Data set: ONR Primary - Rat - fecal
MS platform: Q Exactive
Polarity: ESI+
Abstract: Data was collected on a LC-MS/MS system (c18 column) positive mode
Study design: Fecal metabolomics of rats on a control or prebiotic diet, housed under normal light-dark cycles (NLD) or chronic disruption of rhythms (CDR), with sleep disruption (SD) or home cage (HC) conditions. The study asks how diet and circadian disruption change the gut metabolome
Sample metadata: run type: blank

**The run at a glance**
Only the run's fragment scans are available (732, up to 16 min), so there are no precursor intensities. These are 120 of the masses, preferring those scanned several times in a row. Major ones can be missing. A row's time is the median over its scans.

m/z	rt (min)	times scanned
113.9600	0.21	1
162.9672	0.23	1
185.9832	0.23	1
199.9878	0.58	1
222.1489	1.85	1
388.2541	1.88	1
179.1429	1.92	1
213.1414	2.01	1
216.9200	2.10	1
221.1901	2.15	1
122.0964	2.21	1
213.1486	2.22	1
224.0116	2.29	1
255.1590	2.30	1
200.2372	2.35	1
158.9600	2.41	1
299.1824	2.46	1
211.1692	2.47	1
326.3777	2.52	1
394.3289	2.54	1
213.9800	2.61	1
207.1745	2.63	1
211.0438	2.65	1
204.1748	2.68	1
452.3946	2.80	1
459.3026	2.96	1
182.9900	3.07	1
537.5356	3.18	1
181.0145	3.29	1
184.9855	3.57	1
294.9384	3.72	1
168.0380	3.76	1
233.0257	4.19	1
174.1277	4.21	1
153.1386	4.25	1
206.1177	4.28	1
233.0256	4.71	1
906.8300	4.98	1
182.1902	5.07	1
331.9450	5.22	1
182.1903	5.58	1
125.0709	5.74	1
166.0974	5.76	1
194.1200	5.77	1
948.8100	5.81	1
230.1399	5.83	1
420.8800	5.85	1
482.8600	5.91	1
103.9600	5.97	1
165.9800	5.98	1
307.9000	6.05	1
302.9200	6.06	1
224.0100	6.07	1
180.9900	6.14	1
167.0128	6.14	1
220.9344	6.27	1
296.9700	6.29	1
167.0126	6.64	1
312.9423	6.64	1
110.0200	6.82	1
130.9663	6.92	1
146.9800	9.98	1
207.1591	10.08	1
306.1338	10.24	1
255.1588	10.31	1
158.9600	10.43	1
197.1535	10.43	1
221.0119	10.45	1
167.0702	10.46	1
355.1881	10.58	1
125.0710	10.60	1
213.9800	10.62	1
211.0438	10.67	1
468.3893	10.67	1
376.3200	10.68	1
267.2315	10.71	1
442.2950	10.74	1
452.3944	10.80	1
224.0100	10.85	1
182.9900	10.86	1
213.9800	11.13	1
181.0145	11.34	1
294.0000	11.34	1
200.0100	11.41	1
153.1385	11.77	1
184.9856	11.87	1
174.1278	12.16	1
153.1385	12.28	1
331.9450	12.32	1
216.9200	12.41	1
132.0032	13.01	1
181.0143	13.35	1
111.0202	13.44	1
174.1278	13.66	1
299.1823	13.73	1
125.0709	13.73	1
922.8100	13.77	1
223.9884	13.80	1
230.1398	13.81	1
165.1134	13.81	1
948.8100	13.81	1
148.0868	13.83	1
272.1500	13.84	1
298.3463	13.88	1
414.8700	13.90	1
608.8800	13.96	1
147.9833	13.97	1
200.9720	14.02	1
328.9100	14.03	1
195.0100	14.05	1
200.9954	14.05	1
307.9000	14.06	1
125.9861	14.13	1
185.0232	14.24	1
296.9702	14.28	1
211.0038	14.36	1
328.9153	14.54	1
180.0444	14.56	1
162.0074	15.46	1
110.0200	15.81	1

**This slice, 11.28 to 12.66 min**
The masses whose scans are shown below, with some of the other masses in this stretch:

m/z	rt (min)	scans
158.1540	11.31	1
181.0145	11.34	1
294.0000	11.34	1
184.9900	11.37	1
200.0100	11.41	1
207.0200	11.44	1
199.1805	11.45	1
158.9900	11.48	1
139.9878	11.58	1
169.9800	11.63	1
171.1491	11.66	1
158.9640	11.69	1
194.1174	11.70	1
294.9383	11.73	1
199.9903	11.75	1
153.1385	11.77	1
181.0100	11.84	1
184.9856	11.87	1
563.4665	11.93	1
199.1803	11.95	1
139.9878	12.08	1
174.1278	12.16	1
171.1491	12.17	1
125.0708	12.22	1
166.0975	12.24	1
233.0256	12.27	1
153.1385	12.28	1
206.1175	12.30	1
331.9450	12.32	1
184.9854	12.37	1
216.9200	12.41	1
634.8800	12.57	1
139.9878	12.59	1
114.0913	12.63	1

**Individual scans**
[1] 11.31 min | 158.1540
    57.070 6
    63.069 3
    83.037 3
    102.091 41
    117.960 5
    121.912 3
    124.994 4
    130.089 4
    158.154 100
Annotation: Ion C9H20NO+, likely [M+H]+ of C9H19NO; structure open.
Annotated peaks: 57.070 = C4H9+; 102.091 = C5H12NO+ loss of C4H8; 158.154 = C9H20NO+ (precursor)

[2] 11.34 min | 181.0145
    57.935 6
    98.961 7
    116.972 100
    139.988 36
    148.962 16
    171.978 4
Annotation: Likely inorganic or metal-containing ion.

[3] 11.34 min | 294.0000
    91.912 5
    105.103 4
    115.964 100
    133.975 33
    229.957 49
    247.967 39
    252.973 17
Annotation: Likely inorganic or metal-containing ion.

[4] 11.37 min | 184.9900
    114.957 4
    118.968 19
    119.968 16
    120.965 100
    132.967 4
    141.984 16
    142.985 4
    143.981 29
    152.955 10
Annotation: Likely inorganic or metal-containing ion.

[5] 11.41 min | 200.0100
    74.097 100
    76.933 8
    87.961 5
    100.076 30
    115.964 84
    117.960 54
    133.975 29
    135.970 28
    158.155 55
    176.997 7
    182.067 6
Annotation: Likely inorganic or metal-containing ion.

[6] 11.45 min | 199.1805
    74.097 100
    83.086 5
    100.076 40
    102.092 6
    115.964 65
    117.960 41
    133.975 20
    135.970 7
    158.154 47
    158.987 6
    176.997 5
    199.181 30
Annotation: Best ion formula, uncertain: C11H23N2O+. Likely class: Organic carbonic acids and derivatives.
Annotated peaks: 74.097 = C4H12N+; 83.086 = C6H11+; 100.076 = C5H10NO+ loss of C6H13N; 102.092 = C5H12NO+ loss of C6H11N; 158.154 = C9H20NO+ loss of C2H3N; 199.181 = C11H23N2O+ (precursor)

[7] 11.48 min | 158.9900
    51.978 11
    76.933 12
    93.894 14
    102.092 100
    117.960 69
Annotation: Likely inorganic or metal-containing ion. This scan alone may not settle the call.

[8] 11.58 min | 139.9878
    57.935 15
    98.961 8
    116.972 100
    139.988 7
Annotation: Likely inorganic or metal-containing ion.

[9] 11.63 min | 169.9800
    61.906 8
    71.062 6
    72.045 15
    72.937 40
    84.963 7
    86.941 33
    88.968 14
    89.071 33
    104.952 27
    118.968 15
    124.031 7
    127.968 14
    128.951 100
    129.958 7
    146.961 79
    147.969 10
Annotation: Likely inorganic or metal-containing ion.

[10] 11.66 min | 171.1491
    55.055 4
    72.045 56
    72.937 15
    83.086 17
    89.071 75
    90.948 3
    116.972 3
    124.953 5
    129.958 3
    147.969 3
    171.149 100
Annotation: Ion C9H19N2O+, likely [M+H]+ of C9H18N2O; structure open.
Annotated peaks: 55.055 = C4H7+; 72.045 = C3H6NO+ loss of C6H13N; 83.086 = C6H11+ loss of C3H8N2O; 89.071 = C3H9N2O+ loss of C6H10; 171.149 = C9H19N2O+ (precursor)
Possible structures for C9H18N2O [M+H]+ (probability): 3-Cyclohexyl-1,1-dimethylurea, CN(C)C(=O)NC1CCCCC1 0.29; none of these 0.71

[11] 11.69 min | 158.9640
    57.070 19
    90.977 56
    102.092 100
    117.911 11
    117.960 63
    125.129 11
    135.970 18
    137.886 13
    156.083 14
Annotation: Likely salt cluster ion.

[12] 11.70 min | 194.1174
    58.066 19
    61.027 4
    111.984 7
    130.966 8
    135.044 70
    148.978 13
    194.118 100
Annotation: Ion C11H16NO2+, likely [M]+ of C11H16NO2; structure open.
Annotated peaks: 58.066 = C3H8N+; 135.044 = C8H7O2+ loss of C3H9N; 194.118 = C11H16NO2+ (precursor)
Possible structures for C11H16NO2 [M]+ (probability): (3-carboxyphenyl)methyl-trimethylazanium, C[N+](C)(C)Cc1cccc(C(=O)O)c1 0.23; (4-carboxyphenyl)methyl-trimethylazanium, C[N+](C)(C)Cc1ccc(C(=O)O)cc1 0.18; none of these 0.59

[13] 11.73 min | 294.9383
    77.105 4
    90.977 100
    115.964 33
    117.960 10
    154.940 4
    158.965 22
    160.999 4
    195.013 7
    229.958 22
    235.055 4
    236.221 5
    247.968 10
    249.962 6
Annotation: Likely salt cluster ion.

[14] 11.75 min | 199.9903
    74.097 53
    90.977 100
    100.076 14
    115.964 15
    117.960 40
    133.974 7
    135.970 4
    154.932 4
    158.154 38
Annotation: Likely inorganic or metal-containing ion.

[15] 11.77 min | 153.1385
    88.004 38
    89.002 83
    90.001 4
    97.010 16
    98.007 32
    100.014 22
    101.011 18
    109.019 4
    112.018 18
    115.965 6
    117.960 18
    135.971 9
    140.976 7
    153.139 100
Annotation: The ion is C9H17N2+. This ion alone may not settle the call. Some main peaks are unassigned, so the spectrum may be mixed.

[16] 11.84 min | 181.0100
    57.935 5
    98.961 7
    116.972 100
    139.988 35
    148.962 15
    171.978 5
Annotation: Likely inorganic or metal-containing ion.

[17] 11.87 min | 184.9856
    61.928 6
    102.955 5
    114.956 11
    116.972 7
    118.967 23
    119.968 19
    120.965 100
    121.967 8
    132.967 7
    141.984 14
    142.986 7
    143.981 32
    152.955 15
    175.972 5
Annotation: Likely inorganic or metal-containing ion.

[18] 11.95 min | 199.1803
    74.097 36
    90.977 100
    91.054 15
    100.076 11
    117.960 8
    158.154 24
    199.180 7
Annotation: Best ion formula, uncertain: C11H23N2O+. Some main peaks are unassigned, so the spectrum may be mixed.

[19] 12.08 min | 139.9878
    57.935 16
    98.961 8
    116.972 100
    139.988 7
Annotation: Likely inorganic or metal-containing ion.

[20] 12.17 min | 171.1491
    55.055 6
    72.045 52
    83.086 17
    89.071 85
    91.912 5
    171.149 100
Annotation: Ion C9H19N2O+, likely [M+H]+ of C9H18N2O; structure open.
Annotated peaks: 55.055 = C4H7+; 72.045 = C3H6NO+ loss of C6H13N; 83.086 = C6H11+ loss of C3H8N2O; 89.071 = C3H9N2O+ loss of C6H10; 171.149 = C9H19N2O+ (precursor)
Possible structures for C9H18N2O [M+H]+ (probability): 3-Cyclohexyl-1,1-dimethylurea, CN(C)C(=O)NC1CCCCC1 0.14; none of these 0.86

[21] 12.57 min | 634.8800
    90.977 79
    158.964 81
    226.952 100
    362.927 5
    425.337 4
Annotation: Likely salt cluster ion.

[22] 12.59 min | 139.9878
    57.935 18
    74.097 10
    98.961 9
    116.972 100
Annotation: Likely inorganic or metal-containing ion.

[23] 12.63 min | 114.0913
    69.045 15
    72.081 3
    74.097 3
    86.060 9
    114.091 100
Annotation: Ion C6H12NO+, likely [M+H]+ of C6H11NO; structure open.
Annotated peaks: 72.081 = C4H10N+ loss of C2H2O; 86.060 = C4H8NO+ loss of C2H4; 114.091 = C6H12NO+ (precursor)
Possible structures for C6H11NO [M+H]+ (probability): 1-Ethyl-2-pyrrolidinone, CCN1CCCC1=O 0.18; 1-(azetidin-1-yl)propan-2-one, CC(=O)CN1CCC1 0.04; 3-ethyl-2-methylidene-1,3-oxazolidine, C=C1OCCN1CC 0.04; none of these 0.74

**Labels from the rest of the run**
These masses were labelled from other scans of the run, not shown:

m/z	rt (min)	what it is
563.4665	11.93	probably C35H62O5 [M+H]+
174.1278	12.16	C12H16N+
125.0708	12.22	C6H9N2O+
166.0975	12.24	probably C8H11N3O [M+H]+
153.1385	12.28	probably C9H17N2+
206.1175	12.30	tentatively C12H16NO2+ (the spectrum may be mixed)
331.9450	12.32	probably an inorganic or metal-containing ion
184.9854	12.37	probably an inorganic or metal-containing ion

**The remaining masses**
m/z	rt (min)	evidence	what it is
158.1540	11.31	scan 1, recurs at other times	probably C9H19NO [M+H]+ (perhaps background, or a peak's tail)
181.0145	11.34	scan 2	probably an inorganic or metal-containing ion
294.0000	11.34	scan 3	probably an inorganic or metal-containing ion
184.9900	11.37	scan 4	probably an inorganic or metal-containing ion
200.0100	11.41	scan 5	probably an inorganic or metal-containing ion
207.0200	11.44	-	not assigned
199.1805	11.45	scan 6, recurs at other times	tentatively C11H23N2O+ (perhaps background, or a peak's tail)
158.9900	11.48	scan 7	probably an inorganic or metal-containing ion
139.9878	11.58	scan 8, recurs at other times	probably an inorganic or metal-containing ion (perhaps background, or a peak's tail)
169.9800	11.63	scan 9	probably an inorganic or metal-containing ion
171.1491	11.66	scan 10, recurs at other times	probably C9H18N2O [M+H]+ (perhaps background, or a peak's tail)
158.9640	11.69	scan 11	probably a salt cluster ion
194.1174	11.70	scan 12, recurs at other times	probably C11H16NO2 [M]+ (perhaps background, or a peak's tail)
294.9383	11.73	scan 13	probably a salt cluster ion
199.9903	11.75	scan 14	probably an inorganic or metal-containing ion
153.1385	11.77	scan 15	probably C9H17N2+ (the spectrum may be mixed)
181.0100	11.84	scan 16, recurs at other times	probably an inorganic or metal-containing ion (perhaps background, or a peak's tail)
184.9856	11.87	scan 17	probably an inorganic or metal-containing ion
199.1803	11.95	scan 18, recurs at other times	tentatively C11H23N2O+ (the spectrum may be mixed) (perhaps background, or a peak's tail)
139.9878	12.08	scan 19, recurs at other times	probably an inorganic or metal-containing ion (perhaps background, or a peak's tail)
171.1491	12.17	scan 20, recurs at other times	probably C9H18N2O [M+H]+ (perhaps background, or a peak's tail)
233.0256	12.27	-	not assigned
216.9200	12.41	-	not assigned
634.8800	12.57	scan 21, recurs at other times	probably a salt cluster ion (perhaps background, or a peak's tail)
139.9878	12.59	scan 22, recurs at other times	probably an inorganic or metal-containing ion (perhaps background, or a peak's tail)
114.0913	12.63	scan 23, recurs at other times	probably C6H11NO [M+H]+ (perhaps background, or a peak's tail)